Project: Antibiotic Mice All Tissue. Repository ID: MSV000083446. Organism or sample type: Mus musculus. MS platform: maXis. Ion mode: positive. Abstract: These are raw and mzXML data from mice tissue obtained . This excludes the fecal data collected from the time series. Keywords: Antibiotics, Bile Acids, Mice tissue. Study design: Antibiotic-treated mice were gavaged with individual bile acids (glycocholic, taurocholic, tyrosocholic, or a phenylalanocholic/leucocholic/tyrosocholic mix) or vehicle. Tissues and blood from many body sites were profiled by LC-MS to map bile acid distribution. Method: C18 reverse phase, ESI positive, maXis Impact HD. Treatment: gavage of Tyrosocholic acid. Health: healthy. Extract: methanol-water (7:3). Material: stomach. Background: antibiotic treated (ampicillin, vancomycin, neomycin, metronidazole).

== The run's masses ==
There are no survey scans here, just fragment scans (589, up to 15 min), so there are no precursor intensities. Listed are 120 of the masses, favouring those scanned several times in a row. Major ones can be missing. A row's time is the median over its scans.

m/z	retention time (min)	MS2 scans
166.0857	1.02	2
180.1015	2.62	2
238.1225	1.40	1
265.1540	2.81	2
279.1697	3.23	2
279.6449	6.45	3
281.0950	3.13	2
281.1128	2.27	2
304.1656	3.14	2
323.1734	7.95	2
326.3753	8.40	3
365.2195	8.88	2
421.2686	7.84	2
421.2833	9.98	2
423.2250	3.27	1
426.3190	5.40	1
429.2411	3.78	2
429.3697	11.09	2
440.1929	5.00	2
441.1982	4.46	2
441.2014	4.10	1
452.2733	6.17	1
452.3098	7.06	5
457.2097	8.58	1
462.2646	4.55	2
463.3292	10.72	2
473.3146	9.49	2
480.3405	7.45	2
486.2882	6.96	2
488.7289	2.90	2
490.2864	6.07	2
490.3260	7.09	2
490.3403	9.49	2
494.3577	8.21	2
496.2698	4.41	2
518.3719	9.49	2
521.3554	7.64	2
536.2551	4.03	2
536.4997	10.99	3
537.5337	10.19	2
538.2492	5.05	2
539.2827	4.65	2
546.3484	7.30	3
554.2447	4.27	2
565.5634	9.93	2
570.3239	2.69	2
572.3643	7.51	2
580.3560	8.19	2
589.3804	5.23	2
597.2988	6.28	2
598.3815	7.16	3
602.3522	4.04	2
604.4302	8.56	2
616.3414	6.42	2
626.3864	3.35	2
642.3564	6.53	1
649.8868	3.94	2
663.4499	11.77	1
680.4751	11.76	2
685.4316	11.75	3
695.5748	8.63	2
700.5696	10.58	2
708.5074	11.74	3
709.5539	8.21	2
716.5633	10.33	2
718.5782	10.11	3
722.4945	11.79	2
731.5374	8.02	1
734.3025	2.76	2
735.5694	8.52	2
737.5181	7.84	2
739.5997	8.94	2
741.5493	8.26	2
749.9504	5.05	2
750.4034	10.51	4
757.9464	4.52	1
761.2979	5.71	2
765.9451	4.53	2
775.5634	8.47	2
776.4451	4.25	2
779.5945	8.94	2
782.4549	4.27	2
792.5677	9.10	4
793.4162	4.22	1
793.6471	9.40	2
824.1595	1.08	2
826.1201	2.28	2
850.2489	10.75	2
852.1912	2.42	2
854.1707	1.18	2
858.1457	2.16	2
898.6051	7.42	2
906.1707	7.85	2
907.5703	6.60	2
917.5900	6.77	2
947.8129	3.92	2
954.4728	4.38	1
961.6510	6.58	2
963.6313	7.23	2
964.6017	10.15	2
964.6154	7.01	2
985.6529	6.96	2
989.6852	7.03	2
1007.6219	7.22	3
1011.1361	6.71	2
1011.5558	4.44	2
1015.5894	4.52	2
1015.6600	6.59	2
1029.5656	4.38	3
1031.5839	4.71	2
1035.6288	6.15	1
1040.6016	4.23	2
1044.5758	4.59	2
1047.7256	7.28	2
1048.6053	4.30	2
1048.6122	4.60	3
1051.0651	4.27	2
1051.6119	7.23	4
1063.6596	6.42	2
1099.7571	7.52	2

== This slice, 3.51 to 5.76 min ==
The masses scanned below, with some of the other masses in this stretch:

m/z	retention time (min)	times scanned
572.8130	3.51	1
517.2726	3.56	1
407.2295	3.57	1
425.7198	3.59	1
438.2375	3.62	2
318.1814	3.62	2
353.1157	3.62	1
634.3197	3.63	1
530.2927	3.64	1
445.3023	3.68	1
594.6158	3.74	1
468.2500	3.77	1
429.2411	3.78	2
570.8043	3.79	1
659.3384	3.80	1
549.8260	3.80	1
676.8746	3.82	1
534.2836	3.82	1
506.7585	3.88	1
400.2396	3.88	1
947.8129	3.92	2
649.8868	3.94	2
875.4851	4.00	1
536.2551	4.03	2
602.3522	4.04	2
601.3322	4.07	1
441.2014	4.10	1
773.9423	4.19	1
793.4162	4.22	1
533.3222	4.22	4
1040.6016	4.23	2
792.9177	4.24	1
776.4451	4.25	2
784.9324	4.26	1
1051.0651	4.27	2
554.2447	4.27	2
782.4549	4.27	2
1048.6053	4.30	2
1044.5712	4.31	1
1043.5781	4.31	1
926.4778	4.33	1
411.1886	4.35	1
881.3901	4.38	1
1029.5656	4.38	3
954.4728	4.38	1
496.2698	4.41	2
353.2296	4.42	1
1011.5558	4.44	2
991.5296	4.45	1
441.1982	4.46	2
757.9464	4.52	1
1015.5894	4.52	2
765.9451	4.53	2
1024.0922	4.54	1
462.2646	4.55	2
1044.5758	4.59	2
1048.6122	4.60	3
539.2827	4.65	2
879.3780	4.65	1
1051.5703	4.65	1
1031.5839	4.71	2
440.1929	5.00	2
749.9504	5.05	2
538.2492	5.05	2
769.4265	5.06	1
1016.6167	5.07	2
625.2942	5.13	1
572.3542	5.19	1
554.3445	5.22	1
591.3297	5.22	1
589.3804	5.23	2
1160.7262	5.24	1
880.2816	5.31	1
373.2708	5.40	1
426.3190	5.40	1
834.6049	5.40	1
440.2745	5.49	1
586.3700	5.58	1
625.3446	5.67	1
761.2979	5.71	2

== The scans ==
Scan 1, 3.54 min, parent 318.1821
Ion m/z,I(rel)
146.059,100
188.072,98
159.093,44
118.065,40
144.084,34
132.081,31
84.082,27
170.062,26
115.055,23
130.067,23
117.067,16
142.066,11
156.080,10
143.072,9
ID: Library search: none. Formula: undetermined. By mass alone: 156.080 C11H10N+, 132.081 C9H10N+, 118.065 C8H8N+.

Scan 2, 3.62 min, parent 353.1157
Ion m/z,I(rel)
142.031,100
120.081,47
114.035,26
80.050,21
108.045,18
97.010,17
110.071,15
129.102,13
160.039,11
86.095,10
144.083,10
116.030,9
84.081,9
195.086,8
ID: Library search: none. Formula: undetermined. By mass alone: 120.081 C8H10N+, 108.045 C6H6NO+, 86.095 C5H12N+, 84.081 C5H10N+, 80.050 C5H6N+. Often a marker: 120.081 (phenylalanine immonium); isomers are possible.

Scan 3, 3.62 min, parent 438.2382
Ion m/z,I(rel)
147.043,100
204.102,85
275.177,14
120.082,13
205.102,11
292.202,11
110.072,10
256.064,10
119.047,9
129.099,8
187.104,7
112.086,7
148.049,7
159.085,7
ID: Tentatively Dicoumaroyl Spermidine, O=C(C=Cc1ccc(O)cc1)NCCCCNCCCNC(=O)C=Cc1ccc(O)cc1 (C25H31N3O4, [M+H]+).
Peaks: m/z 112.086 C5H10N3+; m/z 147.043 C9H7O2+; m/z 204.102 C12H14NO2+; m/z 275.177 C21H23+; m/z 292.202 C16H26N3O2+
Structure candidates for C25H31N3O4 [M+H]+, most likely first: Dicoumaroyl Spermidine, O=C(C=Cc1ccc(O)cc1)NCCCCNCCCNC(=O)C=Cc1ccc(O)cc1: 56%; O=C1CC(c2ccc(O)cc2)NCCCN(C(=O)C=Cc2ccc(O)cc2)CCCCN1: 14%; something else: 30%

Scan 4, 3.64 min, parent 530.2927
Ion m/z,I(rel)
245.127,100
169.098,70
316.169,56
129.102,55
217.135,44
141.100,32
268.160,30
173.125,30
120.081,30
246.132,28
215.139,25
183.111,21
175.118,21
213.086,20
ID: Likely formula C27H39N5O6 ([M+H]+, ion C27H40N5O6+). Class: Polypeptides. This scan alone may not settle the call.
Peaks: m/z 120.081 C8H10N+; m/z 129.102 C6H13N2O+; m/z 175.118 C6H15N4O2+; m/z 183.111 C9H15N2O2+; m/z 213.086 C9H13N2O4+; m/z 215.139 C10H19N2O3+; m/z 245.127 C14H17N2O2+; m/z 268.160 C8H22N5O5+
Structure candidates for C27H39N5O6 [M+H]+, most likely first: CC(NC(=O)C1CCCN1C(=O)C(N)Cc1ccccc1)C(=O)NC(C(=O)N1CCCC1C(=O)O)C(C)C (in silico): 12%; something else: 88%

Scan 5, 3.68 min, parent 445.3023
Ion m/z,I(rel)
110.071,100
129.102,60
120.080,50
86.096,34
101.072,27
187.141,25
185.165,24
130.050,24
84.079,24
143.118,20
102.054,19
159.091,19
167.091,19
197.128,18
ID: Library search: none. Formula: undetermined. By mass alone: 143.118 C7H15N2O+, 102.054 C4H8NO2+, 86.096 C5H12N+, 84.079 C5H10N+. Often a marker: 86.096 (leucine or isoleucine immonium), 84.079 (lysine or pipecolate immonium); isomers are possible.

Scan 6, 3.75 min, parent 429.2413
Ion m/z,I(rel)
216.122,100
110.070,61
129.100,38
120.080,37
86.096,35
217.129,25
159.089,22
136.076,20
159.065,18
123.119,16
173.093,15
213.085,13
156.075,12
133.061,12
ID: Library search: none. Formula: undetermined. By mass alone: 136.076 C8H10NO+, 120.080 C8H10N+, 86.096 C5H12N+. Often a marker: 136.076 (tyrosine immonium), 120.080 (phenylalanine immonium), 86.096 (leucine or isoleucine immonium); isomers are possible.

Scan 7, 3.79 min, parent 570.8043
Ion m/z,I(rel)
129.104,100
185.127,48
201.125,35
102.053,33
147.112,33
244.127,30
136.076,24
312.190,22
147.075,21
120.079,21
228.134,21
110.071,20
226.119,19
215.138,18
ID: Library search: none. Formula: undetermined. By mass alone: 147.075 C5H11N2O3+, 102.053 C4H8NO2+.

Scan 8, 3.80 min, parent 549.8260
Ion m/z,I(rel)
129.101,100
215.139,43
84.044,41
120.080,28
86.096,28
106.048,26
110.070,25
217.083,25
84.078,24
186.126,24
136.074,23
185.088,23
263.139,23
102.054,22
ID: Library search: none. Formula: undetermined. By mass alone: 120.080 C8H10N+, 106.048 C3H8NO3+, 102.054 C4H8NO2+, 86.096 C5H12N+, 84.044 C4H6NO+. Often a marker: 120.080 (phenylalanine immonium), 86.096 (leucine or isoleucine immonium), 84.044 (glutamate or glutamine fragment); isomers are possible.

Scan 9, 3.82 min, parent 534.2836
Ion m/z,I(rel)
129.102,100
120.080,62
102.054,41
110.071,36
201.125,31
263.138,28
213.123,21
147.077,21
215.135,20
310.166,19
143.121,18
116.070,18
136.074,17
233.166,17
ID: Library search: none. Formula: undetermined. By mass alone: 116.070 C5H10NO2+, 102.054 C4H8NO2+.

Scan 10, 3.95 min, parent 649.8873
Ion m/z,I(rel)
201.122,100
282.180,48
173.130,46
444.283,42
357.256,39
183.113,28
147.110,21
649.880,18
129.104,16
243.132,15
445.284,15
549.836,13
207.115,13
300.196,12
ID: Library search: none. Formula: undetermined.

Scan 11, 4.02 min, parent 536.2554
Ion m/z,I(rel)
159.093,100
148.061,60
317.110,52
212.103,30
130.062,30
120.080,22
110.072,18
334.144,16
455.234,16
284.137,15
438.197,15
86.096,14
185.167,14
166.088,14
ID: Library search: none. Formula: undetermined. By mass alone: 86.096 C5H12N+.

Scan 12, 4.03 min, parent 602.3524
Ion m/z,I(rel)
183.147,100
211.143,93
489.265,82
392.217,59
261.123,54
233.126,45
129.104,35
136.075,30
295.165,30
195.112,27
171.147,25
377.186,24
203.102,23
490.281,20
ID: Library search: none. Formula: undetermined.

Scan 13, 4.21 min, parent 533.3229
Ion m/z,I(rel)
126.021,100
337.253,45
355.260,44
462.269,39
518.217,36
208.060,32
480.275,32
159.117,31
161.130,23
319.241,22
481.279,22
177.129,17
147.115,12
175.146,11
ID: Likely formula C26H45NO7S ([M+NH4]+, ion C26H49N2O7S+). Class: Steroids and steroid derivatives.
Peaks: m/z 126.021 C2H8NO3S+; m/z 147.115 C11H15+; m/z 159.117 C12H15+; m/z 175.146 C13H19+; m/z 177.129 C9H21OS+; m/z 208.060 C10H10NO4+; m/z 480.275 C26H42NO5S+
Structure candidates for C26H45NO7S [M+NH4]+, most likely first: taurohyocholic acid, CC(CCC(=O)NCCS(=O)(=O)O)C1CCC2C3C(O)C(O)C4CC(O)CCC4(C)C3CCC12C: 27%; CC(CCC(=O)NCCS(=O)(=O)O)C1CCC2C3(O)CCC4CC(O)CCC4(C)C3CC(O)C12C: 5%; CC(CCC(=O)NCCS(=O)(=O)O)C1CCC2(O)C3C(O)CC4CC(O)CCC4(C)C3CCC12C: 4%; something else: 64%

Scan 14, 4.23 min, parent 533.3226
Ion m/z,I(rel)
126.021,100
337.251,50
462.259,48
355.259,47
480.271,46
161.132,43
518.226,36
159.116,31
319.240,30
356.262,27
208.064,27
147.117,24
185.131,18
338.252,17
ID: Likely formula C26H45NO7S ([M+NH4]+, ion C26H49N2O7S+). Class: Steroids and steroid derivatives.
Peaks: m/z 147.117 C11H15+; m/z 159.116 C12H15+; m/z 161.132 C12H17+; m/z 185.131 C14H17+; m/z 208.064 C7H14NO4S+; m/z 356.262 C20H38NO2S+
Structure candidates for C26H45NO7S [M+NH4]+, most likely first: taurohyocholic acid, CC(CCC(=O)NCCS(=O)(=O)O)C1CCC2C3C(O)C(O)C4CC(O)CCC4(C)C3CCC12C: 27%; CC(CCC(=O)NCCS(=O)(=O)O)C1CCC2C3(O)CCC4CC(O)CCC4(C)C3CC(O)C12C: 5%; CC(CCC(=O)NCCS(=O)(=O)O)C1CCC2(O)C3C(O)CC4CC(O)CCC4(C)C3CCC12C: 4%; something else: 64%

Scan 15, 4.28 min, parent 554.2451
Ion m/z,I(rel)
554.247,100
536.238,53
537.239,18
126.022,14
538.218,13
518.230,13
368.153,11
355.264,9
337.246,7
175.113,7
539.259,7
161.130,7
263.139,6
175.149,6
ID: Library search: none. Tentative formulas, best first: C25H42NNaO9P+, score 0.36. Precursor loses H2O to 536.238.

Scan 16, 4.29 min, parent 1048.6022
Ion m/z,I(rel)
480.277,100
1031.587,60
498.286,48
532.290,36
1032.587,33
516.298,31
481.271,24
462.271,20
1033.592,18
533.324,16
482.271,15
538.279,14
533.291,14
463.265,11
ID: Best ion formula, uncertain: C52H94N3O14S2+. This ion alone may not settle the call.
Peaks: m/z 1031.587 C52H91N2O14S2+; m/z 1032.587 C51H90N3O14S2+

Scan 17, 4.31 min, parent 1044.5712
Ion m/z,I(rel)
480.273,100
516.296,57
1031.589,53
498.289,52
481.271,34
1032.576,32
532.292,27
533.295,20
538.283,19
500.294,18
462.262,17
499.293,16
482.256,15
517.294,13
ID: Best ion formula, uncertain: C52H90N3O14S2+. This ion alone may not settle the call.

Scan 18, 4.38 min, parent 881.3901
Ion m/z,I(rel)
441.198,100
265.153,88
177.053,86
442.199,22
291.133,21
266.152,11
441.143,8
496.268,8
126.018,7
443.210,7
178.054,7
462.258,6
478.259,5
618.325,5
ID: Composition C48H57N4O12+; not identified further.
Peaks: m/z 126.018 C5H4NO3+; m/z 177.053 C10H9O3+; m/z 265.153 C14H21N2O3+; m/z 266.152 C18H20NO+; m/z 291.133 C15H19N2O4+; m/z 496.268 C29H38NO6+

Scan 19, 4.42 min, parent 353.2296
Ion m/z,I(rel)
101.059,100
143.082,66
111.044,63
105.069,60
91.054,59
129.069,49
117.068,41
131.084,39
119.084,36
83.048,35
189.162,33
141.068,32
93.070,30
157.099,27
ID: Composition C20H33O5+; not identified further.
Peaks: m/z 83.048 C5H7O+; m/z 91.054 C7H7+; m/z 93.070 C7H9+; m/z 101.059 C5H9O2+; m/z 105.069 C8H9+; m/z 111.044 C6H7O2+; m/z 117.068 C9H9+; m/z 119.084 C9H11+; m/z 129.069 C10H9+; m/z 141.068 C11H9+; m/z 157.099 C12H13+; m/z 189.162 C14H21+
Structure candidates for C20H32O5 [M+H]+, most likely first: PGI2, CCCCCC(O)C=CC1C(O)CC2OC(=CCCCC(=O)O)CC21: 42%; CCCCCC(=O)CCC1C(CC(=O)CCCCC(=O)O)=CCC1O (in silico): 5%; something else: 53%

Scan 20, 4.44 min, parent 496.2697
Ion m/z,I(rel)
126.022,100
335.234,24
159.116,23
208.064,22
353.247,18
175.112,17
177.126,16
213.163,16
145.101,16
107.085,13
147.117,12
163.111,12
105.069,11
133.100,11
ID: Composition C26H42NO6S+; not identified further. Class: Steroids and steroid derivatives.
Peaks: m/z 105.069 C8H9+; m/z 107.085 C8H11+; m/z 126.022 C2H8NO3S+; m/z 133.100 C10H13+; m/z 145.101 C11H13+; m/z 147.117 C11H15+; m/z 159.116 C12H15+; m/z 163.111 C11H15O+; m/z 175.112 C12H15O+; m/z 177.126 C12H17O+; m/z 208.064 C7H14NO4S+; m/z 213.163 C16H21+; m/z 335.234 C24H31O+

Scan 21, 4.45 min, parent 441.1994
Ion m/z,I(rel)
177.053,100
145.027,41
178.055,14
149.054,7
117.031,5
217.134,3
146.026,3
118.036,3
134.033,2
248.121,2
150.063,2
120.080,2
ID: Diferuloyl putrescine, COc1cc(C=CC(=O)NCCCCNC(=O)C=Cc2ccc(O)c(OC)c2)ccc1O; C24H28N2O6, [M+H]+. No standard was run. Class: Cinnamic acids and derivatives.
Peaks: m/z 145.027 C9H5O2+; m/z 149.054 C4H9N2O4+; m/z 177.053 C10H9O3+ feruloyl acylium
Structure candidates for C24H28N2O6 [M+H]+, most likely first: Diferuloyl putrescine, COc1cc(C=CC(=O)NCCCCNC(=O)C=Cc2ccc(O)c(OC)c2)ccc1O: 91%; something else: 9%

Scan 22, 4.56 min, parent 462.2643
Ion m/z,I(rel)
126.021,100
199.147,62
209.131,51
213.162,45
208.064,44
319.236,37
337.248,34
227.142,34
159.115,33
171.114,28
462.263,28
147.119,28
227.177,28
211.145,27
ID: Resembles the [M+H-2H2O]+ spectrum of Taurodeoxycholic acid (CC(CCC(=O)NCCS(=O)(=O)O)C1CCC2C3CCC4CC(O)CCC4(C)C3CC(O)C12C, m/z 464.2829); the precursor differs by -H2. That gives C26H40NO4S+. Treat the relationship as a lead only.
Peaks: m/z 126.021 C2H8NO3S+; m/z 147.119 C8H19S+; m/z 159.115 C12H15+; m/z 199.147 C15H19+; m/z 208.064 C7H14NO4S+; m/z 209.131 C16H17+; m/z 213.162 C16H21+; m/z 227.142 C16H19O+; m/z 227.177 C17H23+; m/z 337.248 C24H33O+; m/z 462.263 C26H40NO4S+ precursor

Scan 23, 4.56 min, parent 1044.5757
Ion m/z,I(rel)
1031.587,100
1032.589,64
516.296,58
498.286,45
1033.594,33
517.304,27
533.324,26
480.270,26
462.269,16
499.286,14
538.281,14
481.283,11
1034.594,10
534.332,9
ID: Likely formula C26H43NO7S ([2M+NH4]+, ion C52H90N3O14S2+). This ion alone may not settle the call.

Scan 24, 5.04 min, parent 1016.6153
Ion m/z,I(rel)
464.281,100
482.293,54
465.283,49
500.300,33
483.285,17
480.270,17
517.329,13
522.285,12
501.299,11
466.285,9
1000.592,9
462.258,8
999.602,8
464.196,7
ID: Best ion formula, uncertain: C52H94N3O12S2+. This ion alone may not settle the call.
Peaks: m/z 999.602 C52H91N2O12S2+; m/z 1000.592 C51H90N3O12S2+

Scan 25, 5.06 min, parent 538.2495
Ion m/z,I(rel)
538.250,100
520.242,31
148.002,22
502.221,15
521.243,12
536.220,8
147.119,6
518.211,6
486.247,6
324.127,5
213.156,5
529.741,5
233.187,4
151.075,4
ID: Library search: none. Tentative formulas, best first: C30H34F2N3O4+, score 0.17. Precursor loses H2O to 520.242.

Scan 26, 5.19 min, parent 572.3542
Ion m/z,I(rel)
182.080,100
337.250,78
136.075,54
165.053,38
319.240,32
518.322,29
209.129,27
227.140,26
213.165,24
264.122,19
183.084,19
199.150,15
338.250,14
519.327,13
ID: Formula C33H49NO7, ion [M+H]+. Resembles Tyr-CA (CC(CCC(=O)NC(Cc1ccc(O)cc1)C(=O)O)C1CCC2C3C(O)CC4CC(O)CCC4(C)C3CC(O)C12C) but not peak for peak; possibly an isomer.
Peaks: m/z 136.075 C8H10NO+; m/z 165.053 C9H9O3+; m/z 182.080 C9H12NO3+; m/z 227.140 C16H19O+; m/z 264.122 C14H18NO4+; m/z 319.240 C24H31+; m/z 337.250 C24H33O+; m/z 518.322 C33H44NO4+

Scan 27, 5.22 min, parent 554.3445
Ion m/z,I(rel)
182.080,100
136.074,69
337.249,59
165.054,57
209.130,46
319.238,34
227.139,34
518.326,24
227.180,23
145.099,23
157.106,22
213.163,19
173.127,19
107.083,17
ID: Appears at about the same time as scan 26, and the two masses fit one molecule, C33H49NO7, as [M+H]+ there and [M+H-H2O]+ here. So this ion is probably C33H48NO6+.
Peaks: m/z 136.074 C8H10NO+; m/z 145.099 C11H13+; m/z 165.054 C9H9O3+; m/z 182.080 C9H12NO3+; m/z 209.130 C16H17+; m/z 213.163 C16H21+; m/z 227.180 C17H23+; m/z 337.249 C24H33O+; m/z 518.326 C33H44NO4+

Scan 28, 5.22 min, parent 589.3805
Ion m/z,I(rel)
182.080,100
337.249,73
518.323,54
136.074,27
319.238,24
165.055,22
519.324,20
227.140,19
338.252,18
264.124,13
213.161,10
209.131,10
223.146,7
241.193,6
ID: Elutes with scan 26, and together they fit one molecule, C33H49NO7, as [M+H]+ there and [M+NH4]+ here. [M+NH4]+ of C33H49NO7: Tyr-CA, CC(CCC(=O)NC(Cc1ccc(O)cc1)C(=O)O)C1CCC2C3C(O)CC4CC(O)CCC4(C)C3CC(O)C12C, or an isomer much like it. Class: Steroids and steroid derivatives.
Peaks: m/z 136.074 C8H10NO+; m/z 165.055 C9H9O3+; m/z 182.080 C9H12NO3+; m/z 209.131 C16H17+; m/z 223.146 C17H19+; m/z 227.140 C16H19O+; m/z 241.193 C18H25+; m/z 518.323 C33H44NO4+
Structure candidates for C33H49NO7 [M+NH4]+, most likely first: Tyr-CA, CC(CCC(=O)NC(Cc1ccc(O)cc1)C(=O)O)C1CCC2C3C(O)CC4CC(O)CCC4(C)C3CC(O)C12C: 24%; something else: 76%

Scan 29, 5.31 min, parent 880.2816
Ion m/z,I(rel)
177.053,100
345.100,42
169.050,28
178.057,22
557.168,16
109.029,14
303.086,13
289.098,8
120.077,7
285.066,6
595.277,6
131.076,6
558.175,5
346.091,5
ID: Composition C40H50NO21+; not identified further. Class: Carboxylic acids and derivatives.
Peaks: m/z 177.053 C10H9O3+; m/z 289.098 C23H13+; m/z 303.086 C16H15O6+; m/z 345.100 C11H21O12+; m/z 346.091 C17H16NO7+; m/z 557.168 C21H33O17+

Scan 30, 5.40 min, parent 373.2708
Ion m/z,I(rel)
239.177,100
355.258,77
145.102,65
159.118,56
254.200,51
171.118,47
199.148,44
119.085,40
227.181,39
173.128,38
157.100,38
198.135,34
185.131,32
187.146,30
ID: Composition C24H37O3+; not identified further. Class: Steroids and steroid derivatives.
Peaks: m/z 119.085 C9H11+; m/z 145.102 C11H13+; m/z 157.100 C12H13+; m/z 185.131 C14H17+; m/z 187.146 C14H19+; m/z 199.148 C15H19+; m/z 239.177 C18H23+

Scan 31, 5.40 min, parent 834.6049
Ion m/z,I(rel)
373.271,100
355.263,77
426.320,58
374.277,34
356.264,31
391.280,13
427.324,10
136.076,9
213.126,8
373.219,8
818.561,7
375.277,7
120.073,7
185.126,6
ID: Best ion formula, uncertain: C48H84NO10+.
Peaks: m/z 213.126 C15H17O+; m/z 355.263 C24H35O2+; m/z 373.219 C19H33O7+; m/z 373.271 C24H37O3+; m/z 391.280 C24H39O4+; m/z 426.320 C24H44NO5+

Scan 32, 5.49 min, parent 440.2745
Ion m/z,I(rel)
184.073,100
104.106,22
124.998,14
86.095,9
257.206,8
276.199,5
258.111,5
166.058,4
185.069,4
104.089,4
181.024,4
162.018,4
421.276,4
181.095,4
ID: [M+H]+ of LPC 12:0, C20H42NO7P (rule-based lipid annotation).
Peaks: m/z 86.095 C5H12N+; m/z 104.106 C5H14NO+; m/z 124.998 C2H6O4P+; m/z 184.073 C5H15NO4P+

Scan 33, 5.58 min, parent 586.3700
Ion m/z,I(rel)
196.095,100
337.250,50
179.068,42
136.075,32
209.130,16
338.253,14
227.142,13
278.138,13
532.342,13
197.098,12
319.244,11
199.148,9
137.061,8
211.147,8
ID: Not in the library, but it fragments like Tyr-CA (CC(CCC(=O)NC(Cc1ccc(O)cc1)C(=O)O)C1CCC2C3C(O)CC4CC(O)CCC4(C)C3CC(O)C12C) offset by +14.0157 = +CH2. Formula C34H51NO7, [M+H]+. Reads as one more CH2 (methylated form or homolog). The scaffold is a hypothesis.
Peaks: m/z 136.075 C8H10NO+; m/z 179.068 C10H11O3+; m/z 196.095 C10H14NO3+; m/z 199.148 C15H19+; m/z 209.130 C16H17+; m/z 211.147 C16H19+; m/z 227.142 C16H19O+; m/z 278.138 C15H20NO4+; m/z 319.244 C17H35O5+; m/z 337.250 C24H33O+; m/z 532.342 C34H46NO4+

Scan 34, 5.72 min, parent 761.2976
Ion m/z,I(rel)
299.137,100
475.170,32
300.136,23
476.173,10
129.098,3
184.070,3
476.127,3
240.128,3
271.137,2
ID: [M+H]+ of C39H44N4O12; a weak lead is Bilirubin glucuronide, C=CC1=C(C)C(=Cc2[nH]c(Cc3[nH]c(C=C4NC(=O)C(C)=C4C=C)c(C)c3CCC(=O)O)c(CCC(=O)OC3OC(C(=O)O)C(O)C(O)C3O)c2C)NC1=O or something close to it. Class: Tetrapyrroles and derivatives.
Peaks: m/z 299.137 C17H19N2O3+
Structure candidates for C39H44N4O12 [M+H]+, most likely first: Bilirubin glucuronide, C=CC1=C(C)C(=Cc2[nH]c(Cc3[nH]c(C=C4NC(=O)C(C)=C4C=C)c(C)c3CCC(=O)O)c(CCC(=O)OC3OC(C(=O)O)C(O)C(O)C3O)c2C)NC1=O: 23%; mono(glucosyluronic acid)bilirubin, C=CC1=C(C)C(=Cc2[nH]c(Cc3[nH]c(C=C4NC(=O)C(C)=C4C=C)c(C)c3CCC(=O)OC3OC(C(=O)O)C(O)C(O)C3O)c(CCC(=O)O)c2C)NC1=O: 21%; C=CC1=C(C)C(=Cc2[nH]c(Cc3[nH]c(C=C4NC(=O)C(C)=C4C=C)c(C)c3CCC(=O)O)c(CCC(=O)OC3C(O)C(O)OC(C(=O)O)C3O)c2C)NC1=O: 3%; C=CC1=C(C)C(=Cc2[nH]c(Cc3[nH]c(C=C4NC(=O)C(C)=C4C=C)c(C)c3CCC(=O)O)c(CCC(=O)OC3C(O)OC(C(=O)O)C(O)C3O)c2C)NC1=O: 3%; something else: 50%

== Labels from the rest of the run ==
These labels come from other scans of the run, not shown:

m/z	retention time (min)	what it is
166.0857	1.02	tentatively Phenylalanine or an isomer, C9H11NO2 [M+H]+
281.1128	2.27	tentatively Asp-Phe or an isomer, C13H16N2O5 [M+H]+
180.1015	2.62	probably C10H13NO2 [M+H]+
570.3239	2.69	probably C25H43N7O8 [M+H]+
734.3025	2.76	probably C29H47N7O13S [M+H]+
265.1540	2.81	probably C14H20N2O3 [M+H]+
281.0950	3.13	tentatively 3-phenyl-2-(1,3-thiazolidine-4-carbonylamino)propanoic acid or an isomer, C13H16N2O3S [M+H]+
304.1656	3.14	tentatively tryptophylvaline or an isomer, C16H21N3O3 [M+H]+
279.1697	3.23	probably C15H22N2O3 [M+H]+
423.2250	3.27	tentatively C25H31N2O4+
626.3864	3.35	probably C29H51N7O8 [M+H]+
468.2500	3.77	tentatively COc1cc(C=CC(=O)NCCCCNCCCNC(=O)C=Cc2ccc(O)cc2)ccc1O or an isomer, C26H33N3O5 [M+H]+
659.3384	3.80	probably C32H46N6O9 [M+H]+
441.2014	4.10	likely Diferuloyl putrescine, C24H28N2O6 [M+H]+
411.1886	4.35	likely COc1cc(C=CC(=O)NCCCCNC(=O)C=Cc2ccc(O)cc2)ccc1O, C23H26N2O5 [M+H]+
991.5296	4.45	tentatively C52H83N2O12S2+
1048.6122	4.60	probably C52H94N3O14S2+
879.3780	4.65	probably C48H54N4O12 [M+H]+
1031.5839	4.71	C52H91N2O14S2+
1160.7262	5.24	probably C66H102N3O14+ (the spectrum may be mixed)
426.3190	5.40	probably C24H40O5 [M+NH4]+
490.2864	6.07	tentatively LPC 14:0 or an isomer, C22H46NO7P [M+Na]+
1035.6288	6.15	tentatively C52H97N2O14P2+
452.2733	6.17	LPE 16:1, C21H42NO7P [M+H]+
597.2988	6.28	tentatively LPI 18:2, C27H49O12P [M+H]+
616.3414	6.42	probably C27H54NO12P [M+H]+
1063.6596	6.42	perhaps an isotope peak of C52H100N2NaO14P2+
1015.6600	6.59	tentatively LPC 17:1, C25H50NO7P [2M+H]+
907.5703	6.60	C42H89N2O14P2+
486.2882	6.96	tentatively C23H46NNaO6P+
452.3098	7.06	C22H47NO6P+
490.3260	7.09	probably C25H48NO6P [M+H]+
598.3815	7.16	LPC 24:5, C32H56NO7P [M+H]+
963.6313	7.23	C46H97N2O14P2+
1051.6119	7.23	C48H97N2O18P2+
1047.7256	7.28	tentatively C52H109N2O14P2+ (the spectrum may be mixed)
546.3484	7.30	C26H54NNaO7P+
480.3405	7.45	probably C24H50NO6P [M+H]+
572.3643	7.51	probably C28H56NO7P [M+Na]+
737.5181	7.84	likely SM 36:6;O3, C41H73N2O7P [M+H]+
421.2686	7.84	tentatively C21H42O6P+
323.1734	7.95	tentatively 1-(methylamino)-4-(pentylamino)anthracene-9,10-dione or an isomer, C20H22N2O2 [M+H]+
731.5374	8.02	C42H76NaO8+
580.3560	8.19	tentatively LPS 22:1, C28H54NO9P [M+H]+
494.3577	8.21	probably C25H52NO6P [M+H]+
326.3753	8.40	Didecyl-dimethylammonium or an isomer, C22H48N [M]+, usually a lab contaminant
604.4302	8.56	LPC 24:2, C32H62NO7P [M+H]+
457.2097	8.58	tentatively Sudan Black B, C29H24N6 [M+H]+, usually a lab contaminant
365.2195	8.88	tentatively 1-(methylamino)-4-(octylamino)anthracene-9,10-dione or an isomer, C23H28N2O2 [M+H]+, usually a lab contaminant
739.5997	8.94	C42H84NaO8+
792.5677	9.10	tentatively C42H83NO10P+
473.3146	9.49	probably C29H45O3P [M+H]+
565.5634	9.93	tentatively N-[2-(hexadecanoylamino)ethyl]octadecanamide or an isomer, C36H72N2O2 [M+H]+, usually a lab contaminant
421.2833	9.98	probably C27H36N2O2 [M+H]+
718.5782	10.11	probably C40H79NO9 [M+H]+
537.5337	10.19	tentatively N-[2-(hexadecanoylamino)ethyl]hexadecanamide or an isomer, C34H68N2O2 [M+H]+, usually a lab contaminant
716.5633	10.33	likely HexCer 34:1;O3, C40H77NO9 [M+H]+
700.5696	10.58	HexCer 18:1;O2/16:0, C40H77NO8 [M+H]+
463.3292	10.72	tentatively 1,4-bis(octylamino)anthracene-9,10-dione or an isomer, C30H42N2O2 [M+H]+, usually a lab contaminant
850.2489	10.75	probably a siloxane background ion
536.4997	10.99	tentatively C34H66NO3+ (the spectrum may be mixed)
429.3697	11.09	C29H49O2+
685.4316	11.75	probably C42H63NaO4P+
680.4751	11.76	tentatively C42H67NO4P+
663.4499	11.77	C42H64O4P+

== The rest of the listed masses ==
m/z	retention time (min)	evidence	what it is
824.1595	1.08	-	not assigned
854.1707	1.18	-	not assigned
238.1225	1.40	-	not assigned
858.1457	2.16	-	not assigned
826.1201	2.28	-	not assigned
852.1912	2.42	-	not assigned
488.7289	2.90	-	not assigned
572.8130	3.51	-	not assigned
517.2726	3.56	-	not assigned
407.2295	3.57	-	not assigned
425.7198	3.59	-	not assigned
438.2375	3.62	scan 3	tentatively Dicoumaroyl Spermidine, C25H31N3O4 [M+H]+
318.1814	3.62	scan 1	not assigned
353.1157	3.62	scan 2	not assigned
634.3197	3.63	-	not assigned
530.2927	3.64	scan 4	probably C27H39N5O6 [M+H]+
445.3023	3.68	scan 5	not assigned
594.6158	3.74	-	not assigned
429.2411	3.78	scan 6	not assigned
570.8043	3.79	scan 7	not assigned
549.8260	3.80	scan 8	not assigned
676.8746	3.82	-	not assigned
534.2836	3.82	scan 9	not assigned
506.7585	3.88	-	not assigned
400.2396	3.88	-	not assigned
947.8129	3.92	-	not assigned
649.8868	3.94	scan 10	not assigned
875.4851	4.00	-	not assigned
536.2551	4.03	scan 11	not assigned
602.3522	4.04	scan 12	not assigned
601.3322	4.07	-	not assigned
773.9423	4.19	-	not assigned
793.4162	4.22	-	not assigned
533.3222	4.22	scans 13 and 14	probably C26H45NO7S [M+NH4]+
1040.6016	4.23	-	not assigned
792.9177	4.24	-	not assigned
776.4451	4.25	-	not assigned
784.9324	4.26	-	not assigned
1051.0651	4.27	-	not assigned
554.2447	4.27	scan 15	not assigned
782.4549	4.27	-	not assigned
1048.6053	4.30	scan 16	tentatively C52H94N3O14S2+
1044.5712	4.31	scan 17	tentatively C52H90N3O14S2+
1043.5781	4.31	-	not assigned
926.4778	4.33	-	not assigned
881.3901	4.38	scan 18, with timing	probably [2M+H]+ of the molecule that gives 441.1982 (Diferuloyl putrescine)
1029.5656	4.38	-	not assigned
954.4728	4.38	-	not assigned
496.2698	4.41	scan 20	C26H42NO6S+
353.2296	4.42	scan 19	C20H33O5+
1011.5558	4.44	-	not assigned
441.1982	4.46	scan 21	Diferuloyl putrescine, C24H28N2O6 [M+H]+
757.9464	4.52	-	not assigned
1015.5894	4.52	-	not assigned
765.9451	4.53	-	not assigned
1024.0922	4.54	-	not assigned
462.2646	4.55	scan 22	C26H40NO4S+
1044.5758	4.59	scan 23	probably C26H43NO7S [2M+NH4]+
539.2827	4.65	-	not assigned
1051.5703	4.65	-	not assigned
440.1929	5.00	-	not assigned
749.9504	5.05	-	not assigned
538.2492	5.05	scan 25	not assigned
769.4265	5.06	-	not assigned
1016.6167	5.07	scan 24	tentatively C52H94N3O12S2+
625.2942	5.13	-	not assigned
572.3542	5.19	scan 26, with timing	probably [M+H]+ of the molecule that gives 589.3804 (Tyr-CA or an isomer)
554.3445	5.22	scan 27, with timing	probably [M+H-H2O]+ of the molecule that gives 589.3804 (Tyr-CA or an isomer)
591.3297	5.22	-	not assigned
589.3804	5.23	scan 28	Tyr-CA or an isomer, C33H49NO7 [M+NH4]+
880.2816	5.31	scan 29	C40H50NO21+
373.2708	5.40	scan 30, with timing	probably [M+H-2H2O]+ of the molecule that gives 426.3190 (C24H40O5)
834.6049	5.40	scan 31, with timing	probably [2M+NH4]+ of the molecule that gives 426.3190 (C24H40O5)
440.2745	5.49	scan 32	LPC 12:0, C20H42NO7P [M+H]+
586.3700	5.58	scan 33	probably C34H51NO7 [M+H]+
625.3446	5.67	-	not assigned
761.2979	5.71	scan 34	tentatively Bilirubin glucuronide or an isomer, C39H44N4O12 [M+H]+
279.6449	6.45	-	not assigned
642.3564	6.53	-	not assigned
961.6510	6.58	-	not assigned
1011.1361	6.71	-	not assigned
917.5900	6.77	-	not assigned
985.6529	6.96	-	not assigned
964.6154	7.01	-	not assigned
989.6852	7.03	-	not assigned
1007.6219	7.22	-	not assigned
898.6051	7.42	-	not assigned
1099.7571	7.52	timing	probably [2M+H]+ of the molecule that gives 572.3643 (C28H56NO7P)
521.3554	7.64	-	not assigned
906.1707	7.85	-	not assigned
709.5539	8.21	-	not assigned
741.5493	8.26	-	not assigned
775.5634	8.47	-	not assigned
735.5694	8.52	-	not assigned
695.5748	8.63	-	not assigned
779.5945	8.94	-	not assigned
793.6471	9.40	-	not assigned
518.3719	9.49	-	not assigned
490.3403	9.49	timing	probably [M+NH4]+ of the molecule that gives 473.3146 (C29H45O3P)
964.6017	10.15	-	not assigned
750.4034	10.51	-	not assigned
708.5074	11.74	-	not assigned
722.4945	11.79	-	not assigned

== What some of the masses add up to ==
- At 4.46 min, 2 masses probably come from one molecule, Diferuloyl putrescine (C24H28N2O6): 441.1982 [M+H]+ and 881.3901 [2M+H]+.
- At 5.23 min, 3 masses probably come from one molecule, Tyr-CA or an isomer (C33H49NO7): 589.3804 [M+NH4]+, 572.3542 [M+H]+ and 554.3445 [M+H-H2O]+.
- At 5.40 min, 3 masses probably come from one molecule, C24H40O5: 426.3190 [M+NH4]+, 373.2708 [M+H-2H2O]+ and 834.6049 [2M+NH4]+.
- At 7.51 min, 2 masses probably come from one molecule, C28H56NO7P: 572.3643 [M+Na]+ and 1099.7571 [2M+H]+.
- At 9.49 min, 2 masses probably come from one molecule, C29H45O3P: 473.3146 [M+H]+ and 490.3403 [M+NH4]+.